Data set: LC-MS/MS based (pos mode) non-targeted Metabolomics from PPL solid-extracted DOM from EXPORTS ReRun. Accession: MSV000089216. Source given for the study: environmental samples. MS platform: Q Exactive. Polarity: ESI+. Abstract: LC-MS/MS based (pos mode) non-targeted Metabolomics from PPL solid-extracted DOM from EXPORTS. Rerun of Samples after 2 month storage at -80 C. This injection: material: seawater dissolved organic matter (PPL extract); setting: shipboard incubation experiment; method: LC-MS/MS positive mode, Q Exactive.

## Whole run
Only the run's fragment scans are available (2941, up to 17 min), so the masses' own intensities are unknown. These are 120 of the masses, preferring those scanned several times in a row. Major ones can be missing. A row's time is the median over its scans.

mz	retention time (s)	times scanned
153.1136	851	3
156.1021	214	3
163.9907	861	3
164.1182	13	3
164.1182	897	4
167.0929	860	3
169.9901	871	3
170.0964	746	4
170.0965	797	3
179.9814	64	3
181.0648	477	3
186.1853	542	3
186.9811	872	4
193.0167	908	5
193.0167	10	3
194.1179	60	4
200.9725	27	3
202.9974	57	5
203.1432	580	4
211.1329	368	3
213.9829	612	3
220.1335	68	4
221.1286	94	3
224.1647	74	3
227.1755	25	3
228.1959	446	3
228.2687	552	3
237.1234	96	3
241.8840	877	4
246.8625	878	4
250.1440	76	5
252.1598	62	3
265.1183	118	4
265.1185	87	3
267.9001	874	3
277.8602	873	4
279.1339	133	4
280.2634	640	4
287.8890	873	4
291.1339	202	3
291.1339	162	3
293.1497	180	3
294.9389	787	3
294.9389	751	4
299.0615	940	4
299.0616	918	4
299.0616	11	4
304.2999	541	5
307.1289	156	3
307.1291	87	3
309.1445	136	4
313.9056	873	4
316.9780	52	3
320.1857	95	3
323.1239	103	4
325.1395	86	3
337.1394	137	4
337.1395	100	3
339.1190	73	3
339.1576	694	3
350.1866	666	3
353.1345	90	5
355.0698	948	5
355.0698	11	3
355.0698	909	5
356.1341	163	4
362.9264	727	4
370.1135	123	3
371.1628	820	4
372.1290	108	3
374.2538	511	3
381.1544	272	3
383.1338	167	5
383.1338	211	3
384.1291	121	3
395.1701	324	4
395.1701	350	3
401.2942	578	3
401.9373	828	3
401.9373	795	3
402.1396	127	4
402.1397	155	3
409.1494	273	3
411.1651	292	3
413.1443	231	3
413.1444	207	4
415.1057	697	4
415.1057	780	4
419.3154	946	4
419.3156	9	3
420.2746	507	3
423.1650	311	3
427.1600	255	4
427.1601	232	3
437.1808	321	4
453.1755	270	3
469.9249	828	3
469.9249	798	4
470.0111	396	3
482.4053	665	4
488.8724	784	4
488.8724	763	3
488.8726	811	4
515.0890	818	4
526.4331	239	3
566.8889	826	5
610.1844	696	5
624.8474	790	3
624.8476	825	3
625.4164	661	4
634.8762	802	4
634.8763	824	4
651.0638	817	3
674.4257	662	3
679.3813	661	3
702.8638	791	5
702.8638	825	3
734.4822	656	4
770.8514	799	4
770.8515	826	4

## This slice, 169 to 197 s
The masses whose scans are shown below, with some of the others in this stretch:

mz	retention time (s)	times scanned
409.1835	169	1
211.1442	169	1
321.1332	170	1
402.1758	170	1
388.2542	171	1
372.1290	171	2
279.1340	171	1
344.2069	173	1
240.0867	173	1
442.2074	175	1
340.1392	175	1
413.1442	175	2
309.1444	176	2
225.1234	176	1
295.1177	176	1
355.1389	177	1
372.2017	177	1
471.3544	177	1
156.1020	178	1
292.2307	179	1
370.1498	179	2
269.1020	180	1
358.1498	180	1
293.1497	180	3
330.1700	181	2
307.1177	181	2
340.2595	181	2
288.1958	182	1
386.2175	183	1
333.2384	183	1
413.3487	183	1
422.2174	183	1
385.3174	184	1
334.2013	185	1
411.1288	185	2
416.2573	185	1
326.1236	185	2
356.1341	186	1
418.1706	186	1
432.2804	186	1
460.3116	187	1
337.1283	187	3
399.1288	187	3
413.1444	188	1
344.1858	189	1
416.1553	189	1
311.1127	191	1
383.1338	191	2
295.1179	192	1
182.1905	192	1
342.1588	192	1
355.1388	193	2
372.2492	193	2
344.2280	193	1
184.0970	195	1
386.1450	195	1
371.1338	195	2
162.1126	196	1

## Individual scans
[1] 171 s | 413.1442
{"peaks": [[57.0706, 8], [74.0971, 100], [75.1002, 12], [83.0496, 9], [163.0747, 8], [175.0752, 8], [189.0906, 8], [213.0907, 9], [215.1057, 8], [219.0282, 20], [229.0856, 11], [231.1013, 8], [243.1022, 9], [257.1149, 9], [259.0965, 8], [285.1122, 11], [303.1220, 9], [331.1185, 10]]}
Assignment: Ion formula probably C19H25O10+. This scan alone may not settle the call. Much of the strong signal is not assigned to this ion.

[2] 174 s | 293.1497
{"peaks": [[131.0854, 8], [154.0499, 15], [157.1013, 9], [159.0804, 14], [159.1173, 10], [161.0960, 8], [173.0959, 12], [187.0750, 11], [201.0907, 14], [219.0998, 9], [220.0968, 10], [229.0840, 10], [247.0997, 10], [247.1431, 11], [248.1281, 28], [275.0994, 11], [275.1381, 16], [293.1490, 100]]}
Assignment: Ion formula probably C15H21N2O4+. This scan alone may not settle the call.
Peak assignments: m/z 293.1490 C15H21N2O4+ (precursor) | m/z 248.1281 C14H18NO3+ (CH3NO lost) | m/z 220.0968 C12H14NO3+ (C3H7NO lost) | m/z 201.0907 C13H13O2+ (C2H8N2O2 lost) | m/z 187.0750 C12H11O2+ | m/z 173.0959 C12H13O+ | m/z 161.0960 C11H13O+ | m/z 159.1173 C12H15+ | m/z 159.0804 C11H11O+ | m/z 157.1013 C12H13+ | m/z 154.0499 C7H8NO3+ | m/z 131.0854 C10H11+
Structure candidates for C15H20N2O4 [M+H]+, most likely first: Bripiodionen, CC(C)C1OC(=C2C(=O)C(CC(N)=O)N=C2O)C=CC1C (0.13) | something else (0.87)

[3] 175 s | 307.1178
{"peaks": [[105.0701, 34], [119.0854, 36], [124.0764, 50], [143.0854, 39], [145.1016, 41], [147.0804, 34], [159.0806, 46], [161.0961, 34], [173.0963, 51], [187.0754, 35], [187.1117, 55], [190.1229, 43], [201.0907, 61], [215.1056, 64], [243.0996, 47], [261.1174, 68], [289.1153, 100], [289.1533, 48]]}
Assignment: Fragments with one fitting formula: 161.0961 C11H13O+, 159.0806 C11H11O+, 147.0804 C10H11O+, 145.1016 C11H13+, 124.0764 C7H10NO+, 105.0701 C8H9+. No confident formula. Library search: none.

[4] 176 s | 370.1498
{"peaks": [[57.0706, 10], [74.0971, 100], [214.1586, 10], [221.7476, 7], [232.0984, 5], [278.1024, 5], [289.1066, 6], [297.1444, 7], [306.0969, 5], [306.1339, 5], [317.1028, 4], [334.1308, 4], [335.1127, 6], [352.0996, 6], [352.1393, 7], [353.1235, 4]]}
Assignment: Ion formula probably C17H24NO8+.
Peak assignments: m/z 353.1235 C17H21O8+ (NH3 lost) | m/z 352.1393 C17H22NO7+ (H2O lost) | m/z 335.1127 C17H19O7+ (H2O + NH3 lost) | m/z 317.1028 C17H17O6+ (2 H2O + NH3 lost) | m/z 306.1339 C16H20NO5+ (CH2O2 + H2O lost) | m/z 278.1024 C14H16NO5+ (C3H8O3 lost) | m/z 232.0984 C13H14NO3+ | m/z 74.0971 C4H12N+ | m/z 57.0706 C4H9+

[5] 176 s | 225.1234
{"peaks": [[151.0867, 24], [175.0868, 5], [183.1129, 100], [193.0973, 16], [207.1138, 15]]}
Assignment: Composition C11H17N2O3+; not identified further.
Peak assignments: m/z 207.1138 C11H15N2O2+ (H2O lost) | m/z 193.0973 C10H13N2O2+ (CH4O lost) | m/z 183.1129 C9H15N2O2+ (C2H2O lost) | m/z 175.0868 C10H11N2O+ | m/z 151.0867 C8H11N2O+ (C3H6O2 lost)

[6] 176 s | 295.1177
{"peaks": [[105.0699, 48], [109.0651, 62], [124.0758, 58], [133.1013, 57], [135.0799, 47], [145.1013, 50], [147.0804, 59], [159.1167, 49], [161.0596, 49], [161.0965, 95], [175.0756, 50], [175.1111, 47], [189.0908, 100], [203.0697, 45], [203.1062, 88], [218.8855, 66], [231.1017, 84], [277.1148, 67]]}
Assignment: Ion C15H19O6+, likely [M+H]+ of C15H18O6; structure open.
Peak assignments: m/z 231.1017 C14H15O3+ (CH2O2 + H2O lost) | m/z 189.0908 C12H13O2+ | m/z 175.0756 C11H11O2+ | m/z 161.0965 C11H13O+ | m/z 161.0596 C10H9O2+ | m/z 159.1167 C12H15+ | m/z 147.0804 C10H11O+ | m/z 145.1013 C11H13+ | m/z 135.0799 C9H11O+ | m/z 133.1013 C10H13+ | m/z 109.0651 C7H9O+ | m/z 105.0699 C8H9+

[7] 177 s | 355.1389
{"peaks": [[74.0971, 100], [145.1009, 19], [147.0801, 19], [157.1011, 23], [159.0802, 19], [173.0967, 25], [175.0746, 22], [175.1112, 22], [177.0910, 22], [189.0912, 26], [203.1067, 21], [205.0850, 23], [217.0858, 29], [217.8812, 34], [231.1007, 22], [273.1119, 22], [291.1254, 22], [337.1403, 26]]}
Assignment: Ion C17H23O8+, likely [M+H]+ of C17H22O8; structure open.
Peak assignments: m/z 217.0858 C13H13O3+ | m/z 203.1067 C13H15O2+ | m/z 189.0912 C12H13O2+ | m/z 177.0910 C11H13O2+ | m/z 173.0967 C12H13O+ | m/z 159.0802 C11H11O+ | m/z 157.1011 C12H13+ | m/z 147.0801 C10H11O+ | m/z 145.1009 C11H13+

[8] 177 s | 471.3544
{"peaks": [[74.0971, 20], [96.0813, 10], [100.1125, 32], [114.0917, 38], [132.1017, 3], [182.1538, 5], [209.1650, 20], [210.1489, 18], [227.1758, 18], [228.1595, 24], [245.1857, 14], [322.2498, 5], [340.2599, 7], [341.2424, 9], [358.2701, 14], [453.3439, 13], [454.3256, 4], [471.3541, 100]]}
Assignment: Ion C24H47N4O5+, likely [M+H]+ of C24H46N4O5; structure open.
Peak assignments: m/z 471.3541 C24H47N4O5+ (precursor) | m/z 453.3439 C24H45N4O4+ (H2O lost) | m/z 358.2701 C18H36N3O4+ | m/z 340.2599 C18H34N3O3+ | m/z 322.2498 C18H32N3O2+ | m/z 245.1857 C12H25N2O3+ | m/z 228.1595 C12H22NO3+ | m/z 227.1758 C12H23N2O2+ | m/z 210.1489 C12H20NO2+ | m/z 209.1650 C12H21N2O+ | m/z 182.1538 C11H20NO+ | m/z 132.1017 C6H14NO2+ | m/z 114.0917 C6H12NO+ | m/z 100.1125 C6H14N+ | m/z 96.0813 C6H10N+ | m/z 74.0971 C4H12N+

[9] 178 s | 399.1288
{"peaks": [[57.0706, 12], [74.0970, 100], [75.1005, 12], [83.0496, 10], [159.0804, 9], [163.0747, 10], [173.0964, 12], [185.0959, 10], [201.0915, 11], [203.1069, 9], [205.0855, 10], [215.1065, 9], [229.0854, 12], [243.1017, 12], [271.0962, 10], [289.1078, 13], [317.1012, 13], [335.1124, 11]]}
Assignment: Ion C18H23O10+, likely [M+H]+ of C18H22O10; structure open. Much of the strong signal is not assigned to this ion.

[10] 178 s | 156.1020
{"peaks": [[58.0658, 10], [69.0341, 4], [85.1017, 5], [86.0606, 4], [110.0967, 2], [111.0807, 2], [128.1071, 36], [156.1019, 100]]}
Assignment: Composition C8H14NO2+; not identified further.
Peak assignments: m/z 156.1019 C8H14NO2+ (precursor) | m/z 128.1071 C7H14NO+ (CO lost) | m/z 111.0807 C7H11O+ (CH3NO lost) | m/z 110.0967 C7H12N+ (CH2O2 lost) | m/z 86.0606 C4H8NO+ (C4H6O lost) | m/z 85.1017 C6H13+ (C2HNO2 lost) | m/z 69.0341 C4H5O+ (C4H9NO lost) | m/z 58.0658 C3H8N+ (C5H6O2 lost)

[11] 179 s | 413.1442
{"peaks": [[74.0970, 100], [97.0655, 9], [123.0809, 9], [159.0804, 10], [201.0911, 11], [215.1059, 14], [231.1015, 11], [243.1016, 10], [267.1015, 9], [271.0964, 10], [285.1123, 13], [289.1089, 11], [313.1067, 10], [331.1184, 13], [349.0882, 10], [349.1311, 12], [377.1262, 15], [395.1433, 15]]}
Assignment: Ion formula probably C19H25O10+.

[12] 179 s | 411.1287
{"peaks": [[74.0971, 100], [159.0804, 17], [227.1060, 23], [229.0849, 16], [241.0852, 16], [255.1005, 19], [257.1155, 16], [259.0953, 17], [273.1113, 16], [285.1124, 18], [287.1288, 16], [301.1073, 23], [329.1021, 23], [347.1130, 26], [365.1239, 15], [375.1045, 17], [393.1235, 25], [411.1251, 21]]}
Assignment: Composition C19H23O10+; not identified further. This scan alone may not settle the call.

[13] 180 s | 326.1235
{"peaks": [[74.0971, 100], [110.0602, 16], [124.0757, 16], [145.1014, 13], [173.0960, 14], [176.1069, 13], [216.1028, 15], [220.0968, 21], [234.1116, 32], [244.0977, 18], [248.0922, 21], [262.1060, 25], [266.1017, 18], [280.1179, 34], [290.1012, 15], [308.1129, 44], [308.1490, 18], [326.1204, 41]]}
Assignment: Ion C15H20NO7+, likely [M+H]+ of C15H19NO7; structure open.
Peak assignments: m/z 308.1129 C15H18NO6+ (H2O lost) | m/z 280.1179 C14H18NO5+ (CH2O2 lost) | m/z 248.0922 C13H14NO4+ (C2H6O3 lost) | m/z 244.0977 C14H14NO3+ | m/z 220.0968 C12H14NO3+ | m/z 216.1028 C13H14NO2+ | m/z 176.1069 C11H14NO+ | m/z 173.0960 C12H13O+ | m/z 145.1014 C11H13+ | m/z 124.0757 C7H10NO+ | m/z 110.0602 C6H8NO+ | m/z 74.0971 C4H12N+

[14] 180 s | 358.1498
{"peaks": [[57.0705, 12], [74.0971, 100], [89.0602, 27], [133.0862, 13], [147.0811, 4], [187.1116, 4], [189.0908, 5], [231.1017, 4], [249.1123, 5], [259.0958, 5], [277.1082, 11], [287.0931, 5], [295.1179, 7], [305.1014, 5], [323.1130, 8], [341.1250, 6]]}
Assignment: Ion formula probably C16H24NO8+.
Peak assignments: m/z 341.1250 C16H21O8+ (NH3 lost) | m/z 323.1130 C16H19O7+ (H2O + NH3 lost) | m/z 295.1179 C15H19O6+ (CH5NO2 lost) | m/z 287.0931 C16H15O5+ | m/z 277.1082 C15H17O5+ | m/z 249.1123 C14H17O4+ | m/z 231.1017 C14H15O3+ | m/z 189.0908 C12H13O2+ | m/z 187.1116 C13H15O+ | m/z 147.0811 C10H11O+ | m/z 133.0862 C6H13O3+ | m/z 89.0602 C4H9O2+ | m/z 57.0705 C4H9+

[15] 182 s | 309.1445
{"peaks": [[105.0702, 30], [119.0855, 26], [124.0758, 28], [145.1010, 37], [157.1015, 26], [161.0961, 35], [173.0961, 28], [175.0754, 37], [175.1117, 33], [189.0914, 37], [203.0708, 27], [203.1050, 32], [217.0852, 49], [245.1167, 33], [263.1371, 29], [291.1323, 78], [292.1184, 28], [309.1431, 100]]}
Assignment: Mass differences fit NH3 to 292.1184. Fragments with one fitting formula: 173.0961 C12H13O+, 157.1015 C12H13+, 124.0758 C7H10NO+, 119.0855 C9H11+, 105.0702 C8H9+. No confident formula. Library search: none.

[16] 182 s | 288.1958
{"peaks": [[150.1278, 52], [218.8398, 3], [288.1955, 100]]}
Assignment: Composition C18H26NO2+; not identified further.
Peak assignments: m/z 288.1955 C18H26NO2+ (precursor) | m/z 150.1278 C10H16N+

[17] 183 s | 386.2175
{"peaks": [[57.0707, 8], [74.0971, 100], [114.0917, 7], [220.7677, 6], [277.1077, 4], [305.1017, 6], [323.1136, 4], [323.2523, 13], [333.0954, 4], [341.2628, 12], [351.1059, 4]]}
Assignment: Ion formula probably C19H32NO7+. This spectrum alone may not be enough to confirm it.
Peak assignments: m/z 114.0917 C6H12NO+ | m/z 74.0971 C4H12N+ | m/z 57.0707 C4H9+

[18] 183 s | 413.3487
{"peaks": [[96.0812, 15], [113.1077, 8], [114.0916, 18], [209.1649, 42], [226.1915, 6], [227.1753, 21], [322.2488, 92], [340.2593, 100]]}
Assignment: Fragments with one fitting formula: 114.0916 C6H12NO+, 113.1077 C6H13N2+, 96.0812 C6H10N+. No confident formula. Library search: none.

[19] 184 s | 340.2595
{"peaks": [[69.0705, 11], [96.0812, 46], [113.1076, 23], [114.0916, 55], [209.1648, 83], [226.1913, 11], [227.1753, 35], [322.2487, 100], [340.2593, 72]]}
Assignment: Composition C18H34N3O3+; not identified further. Class: Lactams.
Peak assignments: m/z 340.2593 C18H34N3O3+ (precursor) | m/z 227.1753 C12H23N2O2+ | m/z 226.1913 C12H24N3O+ | m/z 209.1648 C12H21N2O+ | m/z 114.0916 C6H12NO+ | m/z 113.1076 C6H13N2+ | m/z 96.0812 C6H10N+ | m/z 69.0705 C5H9+

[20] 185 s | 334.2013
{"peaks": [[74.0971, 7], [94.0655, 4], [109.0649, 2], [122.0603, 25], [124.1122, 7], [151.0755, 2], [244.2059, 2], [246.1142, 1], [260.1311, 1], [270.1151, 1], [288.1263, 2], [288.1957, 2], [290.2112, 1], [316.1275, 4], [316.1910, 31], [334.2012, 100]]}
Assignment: Ion C19H28NO4+, likely [M+H]+ of C19H27NO4; structure open.
Peak assignments: m/z 334.2012 C19H28NO4+ (precursor) | m/z 316.1910 C19H26NO3+ (H2O lost) | m/z 288.1957 C18H26NO2+ (CH2O2 lost) | m/z 244.2059 C17H26N+ (C2H2O4 lost) | m/z 151.0755 C9H11O2+ | m/z 124.1122 C8H14N+ | m/z 122.0603 C7H8NO+ | m/z 109.0649 C7H9O+ | m/z 94.0655 C6H8N+ | m/z 74.0971 C4H12N+

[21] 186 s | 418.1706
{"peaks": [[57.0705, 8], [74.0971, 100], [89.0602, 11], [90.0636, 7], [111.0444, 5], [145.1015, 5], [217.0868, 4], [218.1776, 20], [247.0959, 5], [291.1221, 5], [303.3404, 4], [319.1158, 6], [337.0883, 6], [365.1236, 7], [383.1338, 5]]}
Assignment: Ion formula probably C18H28NO10+. Another ion of the same compound would help confirm this.
Peak assignments: m/z 383.1338 C18H23O9+ (H2O + NH3 lost) | m/z 365.1236 C18H21O8+ (2 H2O + NH3 lost) | m/z 217.0868 C13H13O3+ | m/z 145.1015 C11H13+ | m/z 111.0444 C6H7O2+ | m/z 89.0602 C4H9O2+ | m/z 74.0971 C4H12N+ | m/z 57.0705 C4H9+

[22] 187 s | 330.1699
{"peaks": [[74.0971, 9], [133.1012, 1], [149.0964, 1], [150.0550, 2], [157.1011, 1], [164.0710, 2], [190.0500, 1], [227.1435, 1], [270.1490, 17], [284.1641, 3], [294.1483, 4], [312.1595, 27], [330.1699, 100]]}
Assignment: Composition C19H24NO4+; not identified further.
Peak assignments: m/z 330.1699 C19H24NO4+ (precursor) | m/z 312.1595 C19H22NO3+ (H2O lost) | m/z 270.1490 C17H20NO2+ (C2H4O2 lost) | m/z 227.1435 C16H19O+ | m/z 190.0500 C10H8NO3+ | m/z 164.0710 C9H10NO2+ | m/z 157.1011 C12H13+ | m/z 150.0550 C8H8NO2+ | m/z 149.0964 C10H13O+ | m/z 133.1012 C10H13+ | m/z 74.0971 C4H12N+

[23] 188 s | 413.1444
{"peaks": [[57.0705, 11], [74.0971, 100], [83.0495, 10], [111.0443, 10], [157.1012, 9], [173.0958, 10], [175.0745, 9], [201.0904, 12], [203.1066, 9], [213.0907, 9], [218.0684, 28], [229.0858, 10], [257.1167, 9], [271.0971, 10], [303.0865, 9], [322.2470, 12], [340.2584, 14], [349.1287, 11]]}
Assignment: Ion formula probably C19H25O10+. Much of the strong signal is not assigned to this ion.

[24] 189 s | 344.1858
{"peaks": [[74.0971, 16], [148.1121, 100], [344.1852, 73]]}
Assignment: Composition C20H26NO4+; not identified further.
Peak assignments: m/z 344.1852 C20H26NO4+ (precursor) | m/z 148.1121 C10H14N+ | m/z 74.0971 C4H12N+

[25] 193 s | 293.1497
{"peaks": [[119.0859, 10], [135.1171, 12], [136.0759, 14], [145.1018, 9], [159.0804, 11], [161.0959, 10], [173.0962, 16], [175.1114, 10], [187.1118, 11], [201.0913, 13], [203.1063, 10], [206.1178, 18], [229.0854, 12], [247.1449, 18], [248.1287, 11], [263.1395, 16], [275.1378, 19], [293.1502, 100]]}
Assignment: Ion formula probably C15H21N2O4+.
Peak assignments: m/z 293.1502 C15H21N2O4+ (precursor) | m/z 263.1395 C14H19N2O3+ (CH2O lost) | m/z 248.1287 C14H18NO3+ (CH3NO lost) | m/z 247.1449 C14H19N2O2+ (CH2O2 lost) | m/z 206.1178 C12H16NO2+ (C3H5NO2 lost) | m/z 203.1063 C13H15O2+ (C2H6N2O2 lost) | m/z 201.0913 C13H13O2+ (C2H8N2O2 lost) | m/z 187.1118 C13H15O+ | m/z 175.1114 C12H15O+ | m/z 173.0962 C12H13O+ | m/z 161.0959 C11H13O+ | m/z 159.0804 C11H11O+ | m/z 145.1018 C11H13+ | m/z 136.0759 C8H10NO+ | m/z 135.1171 C10H15+ | m/z 119.0859 C9H11+

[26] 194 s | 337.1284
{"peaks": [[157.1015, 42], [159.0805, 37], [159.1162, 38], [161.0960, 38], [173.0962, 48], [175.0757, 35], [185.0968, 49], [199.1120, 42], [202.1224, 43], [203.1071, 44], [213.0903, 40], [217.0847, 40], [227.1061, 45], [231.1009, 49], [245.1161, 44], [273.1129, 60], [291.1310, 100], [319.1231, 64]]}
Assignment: Mass differences fit CH2O2 + H2O to 273.1129, C6H10O5 to 175.0757, C6H8O6 to 161.0960. Fragments with one fitting formula: 173.0962 C12H13O+, 159.0805 C11H11O+, 157.1015 C12H13+. No confident formula. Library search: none.

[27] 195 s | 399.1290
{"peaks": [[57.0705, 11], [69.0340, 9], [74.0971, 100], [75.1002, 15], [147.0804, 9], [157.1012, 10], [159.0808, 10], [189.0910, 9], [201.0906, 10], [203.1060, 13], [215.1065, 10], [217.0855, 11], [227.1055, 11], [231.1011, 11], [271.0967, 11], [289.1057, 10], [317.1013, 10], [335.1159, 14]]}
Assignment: Ion formula probably C18H23O10+. This scan alone may not settle the call. Much of the strong signal is not assigned to this ion.

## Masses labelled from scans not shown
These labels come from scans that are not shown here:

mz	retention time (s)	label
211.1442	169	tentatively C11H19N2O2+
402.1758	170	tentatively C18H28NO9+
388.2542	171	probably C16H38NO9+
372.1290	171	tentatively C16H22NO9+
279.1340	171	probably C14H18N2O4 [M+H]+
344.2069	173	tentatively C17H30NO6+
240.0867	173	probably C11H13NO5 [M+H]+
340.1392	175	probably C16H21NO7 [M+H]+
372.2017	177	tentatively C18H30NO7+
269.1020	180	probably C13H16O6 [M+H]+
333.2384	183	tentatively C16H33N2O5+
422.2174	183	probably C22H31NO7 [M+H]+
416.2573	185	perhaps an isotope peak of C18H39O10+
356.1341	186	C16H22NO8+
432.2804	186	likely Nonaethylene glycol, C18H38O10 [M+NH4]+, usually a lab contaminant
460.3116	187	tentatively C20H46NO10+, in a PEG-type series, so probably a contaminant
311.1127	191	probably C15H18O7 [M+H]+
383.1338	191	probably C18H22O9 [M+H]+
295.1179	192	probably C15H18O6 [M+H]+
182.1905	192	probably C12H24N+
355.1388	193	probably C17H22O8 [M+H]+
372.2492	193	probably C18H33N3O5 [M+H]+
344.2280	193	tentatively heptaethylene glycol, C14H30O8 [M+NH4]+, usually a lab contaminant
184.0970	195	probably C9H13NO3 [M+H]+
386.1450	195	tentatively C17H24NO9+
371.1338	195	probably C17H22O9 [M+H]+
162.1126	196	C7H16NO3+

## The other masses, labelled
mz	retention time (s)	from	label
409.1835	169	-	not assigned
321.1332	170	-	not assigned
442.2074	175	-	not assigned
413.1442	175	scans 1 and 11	tentatively C19H25O10+ (the spectrum may be mixed)
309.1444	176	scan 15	not assigned
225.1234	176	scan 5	C11H17N2O3+
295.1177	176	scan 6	probably C15H18O6 [M+H]+
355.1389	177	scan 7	probably C17H22O8 [M+H]+
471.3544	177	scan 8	probably C24H46N4O5 [M+H]+
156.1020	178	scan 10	C8H14NO2+
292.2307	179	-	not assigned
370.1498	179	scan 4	tentatively C17H24NO8+
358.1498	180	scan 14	tentatively C16H24NO8+
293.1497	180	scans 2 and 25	tentatively C15H21N2O4+
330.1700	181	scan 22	C19H24NO4+
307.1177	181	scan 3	not assigned
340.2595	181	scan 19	C18H34N3O3+
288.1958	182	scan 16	C18H26NO2+
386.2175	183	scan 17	tentatively C19H32NO7+
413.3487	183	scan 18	not assigned
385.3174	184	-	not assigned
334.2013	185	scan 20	probably C19H27NO4 [M+H]+
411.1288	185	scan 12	probably C19H23O10+
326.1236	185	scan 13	probably C15H19NO7 [M+H]+
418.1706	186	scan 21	tentatively C18H28NO10+
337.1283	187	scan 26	not assigned
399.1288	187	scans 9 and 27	probably C18H22O10 [M+H]+ (the spectrum may be mixed)
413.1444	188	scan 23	tentatively C19H25O10+ (the spectrum may be mixed)
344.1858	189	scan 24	C20H26NO4+
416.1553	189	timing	probably [M+NH4]+ of the molecule that gives 399.1288 (C18H22O10)
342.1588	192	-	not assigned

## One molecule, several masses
- At 187 s, 2 masses probably come from one molecule, C18H22O10: 399.1288 [M+H]+ and 416.1553 [M+NH4]+.